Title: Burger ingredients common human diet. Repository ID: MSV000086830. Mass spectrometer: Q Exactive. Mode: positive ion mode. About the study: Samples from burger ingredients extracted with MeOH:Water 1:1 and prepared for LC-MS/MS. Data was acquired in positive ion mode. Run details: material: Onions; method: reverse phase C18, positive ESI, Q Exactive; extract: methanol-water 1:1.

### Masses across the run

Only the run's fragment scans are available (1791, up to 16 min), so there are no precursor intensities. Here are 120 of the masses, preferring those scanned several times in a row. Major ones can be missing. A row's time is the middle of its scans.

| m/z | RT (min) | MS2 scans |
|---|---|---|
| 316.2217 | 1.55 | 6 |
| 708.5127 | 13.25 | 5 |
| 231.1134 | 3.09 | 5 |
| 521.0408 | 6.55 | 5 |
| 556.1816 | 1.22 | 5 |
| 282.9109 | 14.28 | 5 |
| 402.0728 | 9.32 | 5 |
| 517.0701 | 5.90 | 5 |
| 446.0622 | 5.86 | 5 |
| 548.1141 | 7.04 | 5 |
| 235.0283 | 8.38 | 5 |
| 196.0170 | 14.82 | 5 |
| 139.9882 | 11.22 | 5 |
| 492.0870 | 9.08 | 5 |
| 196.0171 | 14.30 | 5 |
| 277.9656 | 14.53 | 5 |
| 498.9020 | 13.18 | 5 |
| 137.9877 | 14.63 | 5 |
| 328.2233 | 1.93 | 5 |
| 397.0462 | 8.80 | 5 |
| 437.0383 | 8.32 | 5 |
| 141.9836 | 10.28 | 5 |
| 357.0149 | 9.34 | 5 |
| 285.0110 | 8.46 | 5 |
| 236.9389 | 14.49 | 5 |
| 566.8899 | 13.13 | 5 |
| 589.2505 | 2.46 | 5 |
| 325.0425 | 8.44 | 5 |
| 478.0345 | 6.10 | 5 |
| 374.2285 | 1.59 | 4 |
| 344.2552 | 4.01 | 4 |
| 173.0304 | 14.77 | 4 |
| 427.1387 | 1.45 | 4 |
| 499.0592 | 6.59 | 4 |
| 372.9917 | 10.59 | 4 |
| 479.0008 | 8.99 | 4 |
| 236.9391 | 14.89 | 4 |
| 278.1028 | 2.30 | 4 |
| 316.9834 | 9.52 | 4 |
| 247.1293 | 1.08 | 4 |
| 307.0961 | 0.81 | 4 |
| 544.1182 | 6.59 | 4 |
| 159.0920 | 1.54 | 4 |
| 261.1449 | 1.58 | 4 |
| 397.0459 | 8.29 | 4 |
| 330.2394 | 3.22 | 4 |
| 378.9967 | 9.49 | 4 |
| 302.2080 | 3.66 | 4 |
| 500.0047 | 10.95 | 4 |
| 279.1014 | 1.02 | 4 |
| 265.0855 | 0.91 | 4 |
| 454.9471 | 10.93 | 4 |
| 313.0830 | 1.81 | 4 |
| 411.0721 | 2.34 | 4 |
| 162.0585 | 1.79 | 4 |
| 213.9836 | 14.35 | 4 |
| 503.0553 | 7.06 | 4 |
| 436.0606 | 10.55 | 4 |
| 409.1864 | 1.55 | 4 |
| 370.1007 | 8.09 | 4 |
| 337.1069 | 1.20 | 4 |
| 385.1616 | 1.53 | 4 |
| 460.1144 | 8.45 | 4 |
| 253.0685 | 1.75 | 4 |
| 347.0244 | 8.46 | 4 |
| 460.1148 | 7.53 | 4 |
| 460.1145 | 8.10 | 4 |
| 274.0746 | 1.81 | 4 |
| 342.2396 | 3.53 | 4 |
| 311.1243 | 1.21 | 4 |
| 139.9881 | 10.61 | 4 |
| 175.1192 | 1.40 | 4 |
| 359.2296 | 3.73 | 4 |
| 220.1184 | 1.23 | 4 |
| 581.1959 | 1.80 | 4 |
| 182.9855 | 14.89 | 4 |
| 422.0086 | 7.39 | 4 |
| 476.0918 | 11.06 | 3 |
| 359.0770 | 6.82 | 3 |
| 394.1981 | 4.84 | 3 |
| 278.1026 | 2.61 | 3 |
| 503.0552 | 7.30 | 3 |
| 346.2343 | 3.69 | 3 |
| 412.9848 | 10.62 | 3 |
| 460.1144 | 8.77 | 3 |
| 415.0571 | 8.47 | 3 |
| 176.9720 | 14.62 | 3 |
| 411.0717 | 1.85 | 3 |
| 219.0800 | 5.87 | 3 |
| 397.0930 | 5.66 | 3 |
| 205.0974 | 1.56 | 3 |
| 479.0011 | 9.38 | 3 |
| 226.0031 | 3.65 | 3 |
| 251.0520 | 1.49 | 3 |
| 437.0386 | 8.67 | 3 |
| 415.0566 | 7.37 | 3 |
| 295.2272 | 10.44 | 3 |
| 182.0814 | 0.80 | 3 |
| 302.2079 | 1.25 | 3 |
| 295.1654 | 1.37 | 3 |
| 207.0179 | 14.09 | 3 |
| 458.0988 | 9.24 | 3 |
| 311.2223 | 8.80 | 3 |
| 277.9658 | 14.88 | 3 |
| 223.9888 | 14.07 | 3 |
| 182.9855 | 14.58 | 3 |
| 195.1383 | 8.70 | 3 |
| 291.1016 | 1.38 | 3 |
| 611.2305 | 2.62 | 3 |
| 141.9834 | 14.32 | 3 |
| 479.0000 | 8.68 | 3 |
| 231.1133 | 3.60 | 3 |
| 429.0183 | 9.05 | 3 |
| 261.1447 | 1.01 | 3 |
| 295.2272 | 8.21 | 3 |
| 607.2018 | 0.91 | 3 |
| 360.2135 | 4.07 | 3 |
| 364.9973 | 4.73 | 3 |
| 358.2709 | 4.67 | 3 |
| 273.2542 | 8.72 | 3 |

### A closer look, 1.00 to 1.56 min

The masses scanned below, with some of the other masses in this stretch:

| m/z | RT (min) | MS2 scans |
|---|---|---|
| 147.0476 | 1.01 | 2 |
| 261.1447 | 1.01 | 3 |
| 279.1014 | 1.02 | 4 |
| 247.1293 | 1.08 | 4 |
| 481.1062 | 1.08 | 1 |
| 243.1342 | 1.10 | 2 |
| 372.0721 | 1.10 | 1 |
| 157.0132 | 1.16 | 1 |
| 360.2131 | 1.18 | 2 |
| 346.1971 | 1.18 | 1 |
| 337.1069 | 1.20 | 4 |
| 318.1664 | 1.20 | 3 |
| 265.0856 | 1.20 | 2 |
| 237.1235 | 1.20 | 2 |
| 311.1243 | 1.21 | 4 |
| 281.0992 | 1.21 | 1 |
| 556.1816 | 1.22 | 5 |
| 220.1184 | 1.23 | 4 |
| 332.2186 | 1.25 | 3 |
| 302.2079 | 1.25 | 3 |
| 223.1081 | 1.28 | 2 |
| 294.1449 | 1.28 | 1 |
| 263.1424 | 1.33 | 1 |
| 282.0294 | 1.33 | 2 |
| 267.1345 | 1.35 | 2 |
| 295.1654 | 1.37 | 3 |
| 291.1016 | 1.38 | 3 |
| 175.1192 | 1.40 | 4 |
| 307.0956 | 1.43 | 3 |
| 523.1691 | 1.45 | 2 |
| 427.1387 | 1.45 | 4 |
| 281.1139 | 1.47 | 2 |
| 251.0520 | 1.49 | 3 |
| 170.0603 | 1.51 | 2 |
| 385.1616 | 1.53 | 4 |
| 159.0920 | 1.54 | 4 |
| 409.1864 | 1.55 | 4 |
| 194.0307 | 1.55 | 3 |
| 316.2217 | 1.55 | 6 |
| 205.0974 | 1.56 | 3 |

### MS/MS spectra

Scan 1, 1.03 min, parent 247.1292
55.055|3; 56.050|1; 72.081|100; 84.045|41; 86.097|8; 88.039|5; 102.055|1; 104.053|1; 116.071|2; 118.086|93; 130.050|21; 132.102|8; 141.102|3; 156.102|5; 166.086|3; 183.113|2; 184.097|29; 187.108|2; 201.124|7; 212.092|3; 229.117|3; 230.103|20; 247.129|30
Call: Likely gamma-glutamylvaline, CC(C)C(NC(=O)CCC(N)C(=O)O)C(=O)O (C10H18N2O5, [M+H]+). (p = 0.70). Class: Carboxylic acids and derivatives.
Structure candidates for C10H18N2O5 [M+H]+, most likely first:
  0.70 gamma-glutamylvaline, CC(C)C(NC(=O)CCC(N)C(=O)O)C(=O)O
  0.04 2-amino-5-[[(1S)-1-carboxybutyl]amino]-5-oxopentanoic acid, CCCC(NC(=O)CCC(N)C(=O)O)C(=O)O
  0.26 not listed
Peaks:
  72.081 C4H10N+ valine immonium
  84.045 C4H6NO+
  86.097 C5H12N+
  88.039 C3H6NO2+
  118.086 C5H12NO2+ (piece *NC(C(=O)O)C(C)C)
  130.050 C5H8NO3+ (piece *C(=O)CCC(N)C(=O)O)
  132.102 C6H14NO2+
  156.102 C8H14NO2+
  184.097 C9H14NO3+
  201.124 C9H17N2O3+
  230.103 C10H16NO5+
  247.129 precursor

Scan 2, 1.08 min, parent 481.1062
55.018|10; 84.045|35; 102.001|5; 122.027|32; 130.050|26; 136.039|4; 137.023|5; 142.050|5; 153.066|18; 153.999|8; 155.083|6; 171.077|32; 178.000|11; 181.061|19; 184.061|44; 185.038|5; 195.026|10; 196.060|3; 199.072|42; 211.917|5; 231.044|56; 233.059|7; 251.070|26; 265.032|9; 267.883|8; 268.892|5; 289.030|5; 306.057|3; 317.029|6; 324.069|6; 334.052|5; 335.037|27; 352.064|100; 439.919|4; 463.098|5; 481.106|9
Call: Tentative composition C16H25N4O9S2+. This scan alone may not settle the call. (p = 0.72).
Peaks:
  55.018 C3H3O+
  84.045 C4H6NO+
  102.001 C3H4NOS+
  122.027 C3H8NO2S+
  130.050 C5H8NO3+
  136.039 C7H6NO2+
  137.023 C7H5O3+
  142.050 C6H8NO3+
  153.066 C7H9N2O2+
  171.077 C7H11N2O3+
  178.000 C5H8NO2S2+
  181.061 C8H9N2O3+
  184.061 C8H10NO4+
  199.072 C8H11N2O4+
  289.030 C9H9N2O9+
  324.069 C10H18N3O5S2+
  334.052 C11H16N3O5S2+
  335.037 C11H15N2O6S2+
  352.064 C11H18N3O6S2+
  481.106 precursor

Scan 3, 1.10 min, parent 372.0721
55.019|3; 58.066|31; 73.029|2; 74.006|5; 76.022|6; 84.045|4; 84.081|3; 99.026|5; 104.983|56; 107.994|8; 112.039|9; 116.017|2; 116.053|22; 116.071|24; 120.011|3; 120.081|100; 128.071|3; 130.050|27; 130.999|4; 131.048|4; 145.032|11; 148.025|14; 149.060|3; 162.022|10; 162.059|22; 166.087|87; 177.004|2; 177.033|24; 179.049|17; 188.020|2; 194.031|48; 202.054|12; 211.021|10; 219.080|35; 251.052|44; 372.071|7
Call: Fragments with one fitting formula: 130.050 C5H8NO3+, 120.081 C8H10N+, 116.071 C5H10NO2+, 112.039 C5H6NO2+, 58.066 C3H8N+.

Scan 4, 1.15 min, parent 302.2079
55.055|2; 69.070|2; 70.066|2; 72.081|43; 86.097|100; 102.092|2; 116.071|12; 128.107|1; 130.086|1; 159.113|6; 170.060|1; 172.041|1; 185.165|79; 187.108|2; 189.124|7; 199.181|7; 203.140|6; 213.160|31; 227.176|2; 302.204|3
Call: Tentatively Ile-Val-Ala, CCC(C)C(N)C(=O)NC(C(=O)NC(C)C(=O)O)C(C)C or a related isomer (C14H27N3O4, [M+H]+). (p = 0.51). Class: Polypeptides.
Structure candidates for C14H27N3O4 [M+H]+, most likely first:
  0.24 Ile-Val-Ala, CCC(C)C(N)C(=O)NC(C(=O)NC(C)C(=O)O)C(C)C
  0.04 Val-Ile-Ala, CCC(C)C(NC(=O)C(N)C(C)C)C(=O)NC(C)C(=O)O
  0.03 Leu-Val-Ala, CC(C)CC(N)C(=O)NC(C(=O)NC(C)C(=O)O)C(C)C
  0.69 not listed
Peaks:
  72.081 C4H10N+
  86.097 C5H12N+
  116.071 C5H10NO2+
  159.113 C7H15N2O2+
  185.165 C10H21N2O+
  189.124 C8H17N2O3+
  199.181 C11H23N2O+
  203.140 C9H19N2O3+
  213.160 C11H21N2O2+

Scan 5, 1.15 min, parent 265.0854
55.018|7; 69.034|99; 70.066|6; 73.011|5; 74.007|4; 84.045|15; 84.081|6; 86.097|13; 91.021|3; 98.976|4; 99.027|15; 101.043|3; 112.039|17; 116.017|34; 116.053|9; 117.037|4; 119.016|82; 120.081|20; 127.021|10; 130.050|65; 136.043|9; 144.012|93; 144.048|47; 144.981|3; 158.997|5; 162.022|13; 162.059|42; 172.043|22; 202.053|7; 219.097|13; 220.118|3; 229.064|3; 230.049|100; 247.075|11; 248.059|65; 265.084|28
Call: Likely CC(CSCC(N)C(=O)NCC(=O)O)C(=O)O or a close isomer (C9H16N2O5S, [M+H]+). (p = 0.77). Class: Carboxylic acids and derivatives.
Peaks:
  55.018 C3H3O+
  69.034 C4H5O+
  70.066 C4H8N+
  73.011 C3H5S+
  74.007 C2H4NS+
  84.045 C4H6NO+
  84.081 C5H10N+
  86.097 C5H12N+
  99.027 C5H7S+
  112.039 C5H6NO2+
  116.017 C4H6NOS+
  116.053 C5H10NS+
  117.037 C5H9OS+
  119.016 C4H7O2S+
  120.081 C8H10N+
  127.021 C6H7OS+
  130.050 C5H8NO3+
  136.043 C4H10NO2S+
  144.012 C5H6NO2S+
  144.048 C6H10NOS+
  162.022 C5H8NO3S+
  162.059 C6H12NO2S+
  172.043 C7H10NO2S+
  202.053 C8H12NO3S+
  230.049 C9H12NO4S+
  247.075 C9H15N2O4S+
  248.059 C9H14NO5S+
  265.084 precursor

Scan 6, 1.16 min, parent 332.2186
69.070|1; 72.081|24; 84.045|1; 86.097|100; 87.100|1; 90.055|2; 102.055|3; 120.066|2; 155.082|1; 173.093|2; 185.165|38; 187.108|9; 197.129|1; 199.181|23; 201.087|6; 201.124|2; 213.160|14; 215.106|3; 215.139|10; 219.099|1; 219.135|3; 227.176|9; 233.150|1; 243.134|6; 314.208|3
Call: Likely formula C15H29N3O5 ([M+H]+, ion C15H30N3O5+). (p = 0.99). Class: Polypeptides.
Structure candidates for C15H29N3O5 [M+H]+, most likely first:
  0.09 Ile-Ile-Ser, CCC(C)C(N)C(=O)NC(C(=O)NC(CO)C(=O)O)C(C)CC
  0.08 Ile-Leu-Ser, CCC(C)C(N)C(=O)NC(CC(C)C)C(=O)NC(CO)C(=O)O
  0.07 Leu-Ile-Ser, CCC(C)C(NC(=O)C(N)CC(C)C)C(=O)NC(CO)C(=O)O
  0.05 Leu-Leu-Ser, CC(C)CC(N)C(=O)NC(CC(C)C)C(=O)NC(CO)C(=O)O
  0.71 not listed
Peaks:
  72.081 C4H10N+
  86.097 C5H12N+
  185.165 C10H21N2O+
  187.108 C8H15N2O3+
  199.181 C11H23N2O+
  201.087 C8H13N2O4+
  213.160 C11H21N2O2+
  215.139 C10H19N2O3+
  227.176 C12H23N2O2+
  243.134 C11H19N2O4+

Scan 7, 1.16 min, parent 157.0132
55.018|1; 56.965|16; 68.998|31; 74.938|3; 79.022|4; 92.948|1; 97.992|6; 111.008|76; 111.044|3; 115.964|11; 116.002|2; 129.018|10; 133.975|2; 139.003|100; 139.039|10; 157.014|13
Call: Tentatively Aconitic acid, O=C(O)C=C(CC(=O)O)C(=O)O or a related isomer (C6H6O6, [M+H-H2O]+). (p = 0.50).
Peaks:
  68.998 C3HO2+
  111.008 C5H3O3+
  129.018 C5H5O4+
  157.014 precursor

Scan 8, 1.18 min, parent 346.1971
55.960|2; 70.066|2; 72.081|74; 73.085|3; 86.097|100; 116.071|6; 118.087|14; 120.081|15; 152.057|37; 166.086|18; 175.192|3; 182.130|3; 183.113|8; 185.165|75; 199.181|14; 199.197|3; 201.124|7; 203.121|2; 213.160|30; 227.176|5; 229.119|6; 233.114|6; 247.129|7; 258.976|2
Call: Tentatively Leu-Asp-Val, CC(C)CC(N)C(=O)NC(CC(=O)O)C(=O)NC(C(=O)O)C(C)C or a related isomer (C15H27N3O6, [M+H]+). (p = 0.50). Class: Polypeptides.
Peaks:
  72.081 C4H10N+
  86.097 C5H12N+
  116.071 C5H10NO2+
  118.087 C5H12NO2+
  120.081 C8H10N+
  166.086 C9H12NO2+
  183.113 C9H15N2O2+
  185.165 C10H21N2O+
  199.181 C11H23N2O+
  201.124 C9H17N2O3+
  213.160 C11H21N2O2+
  227.176 C12H23N2O2+
  229.119 C10H17N2O4+
  233.114 C9H17N2O5+
  247.129 C10H19N2O5+

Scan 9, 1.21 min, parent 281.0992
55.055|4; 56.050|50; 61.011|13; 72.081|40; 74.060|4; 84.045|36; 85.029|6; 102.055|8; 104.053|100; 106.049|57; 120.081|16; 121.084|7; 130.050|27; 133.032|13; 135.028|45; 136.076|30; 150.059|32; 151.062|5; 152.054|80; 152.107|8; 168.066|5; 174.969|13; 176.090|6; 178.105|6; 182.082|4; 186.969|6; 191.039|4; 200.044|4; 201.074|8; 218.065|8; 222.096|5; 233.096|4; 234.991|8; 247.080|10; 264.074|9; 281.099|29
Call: Tentative composition C10H21N2O3S2+. (p = 0.66).
Structure candidates for C10H20N2O3S2 [M+H]+, most likely first:
  0.45 H-met-met-oh, CSCCC(N)C(=O)NC(CCSC)C(=O)O
  0.55 not listed
Peaks:
  56.050 C3H6N+
  61.011 C2H5S+
  72.081 C4H10N+
  74.060 C3H8NO+
  84.045 C4H6NO+
  85.029 C4H5O2+
  102.055 C4H8NO2+
  104.053 C4H10NS+
  120.081 C8H10N+
  130.050 C5H8NO3+
  133.032 C5H9O2S+
  136.076 C8H10NO+
  150.059 C5H12NO2S+
  152.107 C9H14NO+
  233.096 C9H17N2O3S+
  264.074 C10H18NO3S2+
  281.099 precursor

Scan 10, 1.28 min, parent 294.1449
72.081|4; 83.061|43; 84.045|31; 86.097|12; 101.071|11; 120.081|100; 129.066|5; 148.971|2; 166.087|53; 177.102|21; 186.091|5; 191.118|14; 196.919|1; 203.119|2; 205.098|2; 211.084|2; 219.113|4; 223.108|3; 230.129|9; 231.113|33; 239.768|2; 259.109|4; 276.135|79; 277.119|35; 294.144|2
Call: Tentatively Gln-Phe, NC(=O)CCC(N)C(=O)NC(Cc1ccccc1)C(=O)O or a related isomer (C14H19N3O4, [M+H]+). (p = 0.68). Class: Carboxylic acids and derivatives.
Peaks:
  83.061 C4H7N2+
  84.045 C4H6NO+
  86.097 C5H12N+
  101.071 C4H9N2O+
  120.081 C8H10N+
  129.066 C5H9N2O2+
  166.087 C9H12NO2+
  177.102 C10H13N2O+
  186.091 C12H12NO+
  191.118 C11H15N2O+
  219.113 C12H15N2O2+
  230.129 C13H16N3O+
  231.113 C13H15N2O2+
  259.109 C14H15N2O3+
  276.135 C14H18N3O3+
  277.119 C14H17N2O4+
  294.144 precursor

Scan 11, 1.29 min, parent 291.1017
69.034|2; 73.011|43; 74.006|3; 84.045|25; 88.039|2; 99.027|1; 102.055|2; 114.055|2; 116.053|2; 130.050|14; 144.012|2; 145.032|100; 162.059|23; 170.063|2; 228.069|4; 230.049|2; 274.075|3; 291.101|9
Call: [M+H]+ of C11H18N2O5S; best candidate, uncertain: CC=CSCC(NC(=O)CCC(N)C(=O)O)C(=O)O. (p = 0.64). Class: Carboxylic acids and derivatives.
Structure candidates for C11H18N2O5S [M+H]+, most likely first:
  0.64 CC=CSCC(NC(=O)CCC(N)C(=O)O)C(=O)O
  0.36 not listed
Peaks:
  73.011 C3H5S+
  84.045 C4H6NO+
  130.050 C5H8NO3+
  145.032 C6H9O2S+
  162.059 C6H12NO2S+
  228.069 C10H14NO3S+
  291.101 precursor

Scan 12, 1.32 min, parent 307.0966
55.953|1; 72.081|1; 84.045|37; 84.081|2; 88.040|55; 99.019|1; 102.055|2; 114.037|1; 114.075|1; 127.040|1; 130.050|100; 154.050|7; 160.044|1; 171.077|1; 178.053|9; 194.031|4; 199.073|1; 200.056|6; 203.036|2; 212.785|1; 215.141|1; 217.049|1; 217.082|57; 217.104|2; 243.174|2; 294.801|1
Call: [M+H]+ of C11H18N2O6S; best candidate, uncertain: Glutamyl-S-(C3H5)-Cysteine sulfoxide, CC=C[S+]([O-])CC(NC(=O)CCC(N)C(=O)O)C(=O)O. (p = 0.60). Class: Carboxylic acids and derivatives.
Structure candidates for C11H18N2O6S [M+H]+, most likely first:
  0.60 Glutamyl-S-(C3H5)-Cysteine sulfoxide, CC=C[S+]([O-])CC(NC(=O)CCC(N)C(=O)O)C(=O)O
  0.40 not listed
Peaks:
  84.045 C4H6NO+
  88.040 C3H6NO2+
  130.050 C5H8NO3+
  154.050 C7H8NO3+
  178.053 C6H12NO3S+
  200.056 C8H10NO5+
  217.082 C8H13N2O5+

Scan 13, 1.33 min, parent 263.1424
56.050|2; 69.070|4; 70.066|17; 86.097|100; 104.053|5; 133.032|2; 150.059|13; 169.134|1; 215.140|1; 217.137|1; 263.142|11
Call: Likely formula C11H22N2O3S ([M+H]+, ion C11H23N2O3S+). (p = 0.95). Class: Carboxylic acids and derivatives.
Structure candidates for C11H22N2O3S [M+H]+, most likely first:
  0.17 Leu-met, CSCCC(NC(=O)C(N)CC(C)C)C(=O)O
  0.07 H-Ile-Met-OH, CCC(C)C(N)C(=O)NC(CCSC)C(=O)O
  0.76 not listed
Peaks:
  70.066 C4H8N+
  86.097 C5H12N+
  104.053 C4H10NS+
  150.059 C5H12NO2S+
  263.142 precursor

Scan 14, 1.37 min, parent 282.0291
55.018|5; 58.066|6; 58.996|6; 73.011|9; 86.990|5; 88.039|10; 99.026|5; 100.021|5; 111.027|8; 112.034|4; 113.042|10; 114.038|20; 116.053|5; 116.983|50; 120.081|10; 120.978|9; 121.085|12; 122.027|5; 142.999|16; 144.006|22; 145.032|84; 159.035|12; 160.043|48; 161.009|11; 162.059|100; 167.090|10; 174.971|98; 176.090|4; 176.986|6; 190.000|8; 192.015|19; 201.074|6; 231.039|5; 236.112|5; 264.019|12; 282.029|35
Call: Tentative composition C9H16NO3S3+. (p = 0.54).
Peaks:
  55.018 C3H3O+
  58.066 C3H8N+
  58.996 C2H3S+
  73.011 C3H5S+
  86.990 C3H3OS+
  88.039 C3H6NO2+
  99.026 C5H7S+
  100.021 C4H6NS+
  111.027 C6H7S+
  113.042 C6H9S+
  114.038 C5H8NS+
  116.053 C5H10NS+
  116.983 C4H5S2+
  120.081 C8H10N+
  120.978 C3H5OS2+
  122.027 C3H8NO2S+
  142.999 C6H7S2+
  145.032 C6H9O2S+
  160.043 C6H10NO2S+
  161.009 C6H9OS2+
  162.059 C6H12NO2S+
  174.971 C6H7S3+
  176.986 C6H9S3+
  190.000 C6H8NO2S2+
  192.015 C6H10NO2S2+
  264.019 C9H14NO2S3+
  282.029 precursor

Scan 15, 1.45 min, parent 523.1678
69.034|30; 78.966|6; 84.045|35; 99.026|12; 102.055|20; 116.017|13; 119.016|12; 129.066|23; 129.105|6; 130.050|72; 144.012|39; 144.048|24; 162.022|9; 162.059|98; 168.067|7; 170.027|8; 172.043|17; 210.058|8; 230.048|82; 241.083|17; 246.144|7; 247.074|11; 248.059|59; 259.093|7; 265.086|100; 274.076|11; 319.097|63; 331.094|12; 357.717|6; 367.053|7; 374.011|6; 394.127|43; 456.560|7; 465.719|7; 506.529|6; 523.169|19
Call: Fragments with one fitting formula: 130.050 C5H8NO3+, 129.066 C5H9N2O2+, 102.055 C4H8NO2+, 84.045 C4H6NO+, 69.034 C4H5O+.

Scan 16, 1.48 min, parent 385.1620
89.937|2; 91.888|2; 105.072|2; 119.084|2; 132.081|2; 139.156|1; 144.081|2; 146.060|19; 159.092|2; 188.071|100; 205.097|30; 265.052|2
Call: Tentative formulas, best first: C17H25N2O8+, score 0.27; C18H29N2O3S2+, score 0.13. Losses from the precursor: C6H12O6 to 205.097.

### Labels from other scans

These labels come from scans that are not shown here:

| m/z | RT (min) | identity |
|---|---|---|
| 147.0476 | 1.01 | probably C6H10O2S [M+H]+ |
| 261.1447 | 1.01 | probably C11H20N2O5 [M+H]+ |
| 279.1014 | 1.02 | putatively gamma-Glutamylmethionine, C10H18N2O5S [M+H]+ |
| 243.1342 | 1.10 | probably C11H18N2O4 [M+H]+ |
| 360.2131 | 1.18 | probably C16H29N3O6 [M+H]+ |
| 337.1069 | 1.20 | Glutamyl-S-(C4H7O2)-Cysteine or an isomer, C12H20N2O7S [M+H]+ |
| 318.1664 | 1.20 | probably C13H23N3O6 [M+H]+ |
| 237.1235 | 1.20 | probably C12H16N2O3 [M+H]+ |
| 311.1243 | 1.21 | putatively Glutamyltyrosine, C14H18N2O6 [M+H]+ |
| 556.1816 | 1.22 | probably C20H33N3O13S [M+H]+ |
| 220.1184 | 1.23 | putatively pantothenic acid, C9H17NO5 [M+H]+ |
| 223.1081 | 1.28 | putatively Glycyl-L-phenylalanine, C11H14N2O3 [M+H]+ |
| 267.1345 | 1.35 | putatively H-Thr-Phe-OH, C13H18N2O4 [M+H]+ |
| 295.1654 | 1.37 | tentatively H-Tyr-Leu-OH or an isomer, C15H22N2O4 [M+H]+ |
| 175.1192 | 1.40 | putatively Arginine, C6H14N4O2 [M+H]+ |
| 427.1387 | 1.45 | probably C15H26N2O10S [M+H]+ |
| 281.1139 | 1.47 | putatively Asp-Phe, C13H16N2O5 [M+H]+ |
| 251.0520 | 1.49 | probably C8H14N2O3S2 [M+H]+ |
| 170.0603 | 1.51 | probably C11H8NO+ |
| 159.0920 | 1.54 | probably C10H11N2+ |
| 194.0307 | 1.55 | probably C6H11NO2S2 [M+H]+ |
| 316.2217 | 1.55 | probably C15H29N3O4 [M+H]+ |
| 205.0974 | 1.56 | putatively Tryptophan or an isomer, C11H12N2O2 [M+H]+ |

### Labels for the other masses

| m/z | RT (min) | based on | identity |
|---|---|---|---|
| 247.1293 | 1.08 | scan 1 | likely gamma-glutamylvaline, C10H18N2O5 [M+H]+ |
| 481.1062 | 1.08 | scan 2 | tentatively C16H25N4O9S2+ |
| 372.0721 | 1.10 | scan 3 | unknown |
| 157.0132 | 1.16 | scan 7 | tentatively Aconitic acid or an isomer, C6H6O6 [M+H-H2O]+ |
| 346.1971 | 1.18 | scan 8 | tentatively Leu-Asp-Val or an isomer, C15H27N3O6 [M+H]+ |
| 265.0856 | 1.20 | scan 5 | likely CC(CSCC(N)C(=O)NCC(=O)O)C(=O)O or an isomer, C9H16N2O5S [M+H]+ |
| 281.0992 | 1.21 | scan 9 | tentatively C10H21N2O3S2+ |
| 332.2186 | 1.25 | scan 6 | probably C15H29N3O5 [M+H]+ |
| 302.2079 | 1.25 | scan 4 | tentatively Ile-Val-Ala or an isomer, C14H27N3O4 [M+H]+ |
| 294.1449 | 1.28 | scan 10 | tentatively Gln-Phe or an isomer, C14H19N3O4 [M+H]+ |
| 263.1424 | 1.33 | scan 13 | probably C11H22N2O3S [M+H]+ |
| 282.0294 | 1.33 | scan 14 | tentatively C9H16NO3S3+ |
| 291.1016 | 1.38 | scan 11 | tentatively CC=CSCC(NC(=O)CCC(N)C(=O)O)C(=O)O, C11H18N2O5S [M+H]+ |
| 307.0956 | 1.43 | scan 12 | tentatively Glutamyl-S-(C3H5)-Cysteine sulfoxide, C11H18N2O6S [M+H]+ |
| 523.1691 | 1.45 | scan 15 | unknown |
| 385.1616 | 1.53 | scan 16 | unknown |
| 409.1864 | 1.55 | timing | probably [2M+H]+ of the molecule that gives 205.0974 (putatively Tryptophan or an isomer) |

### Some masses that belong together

- At 1.56 min, 2 masses probably come from one molecule, putatively Tryptophan or an isomer (C11H12N2O2): 205.0974 [M+H]+ and 409.1864 [2M+H]+.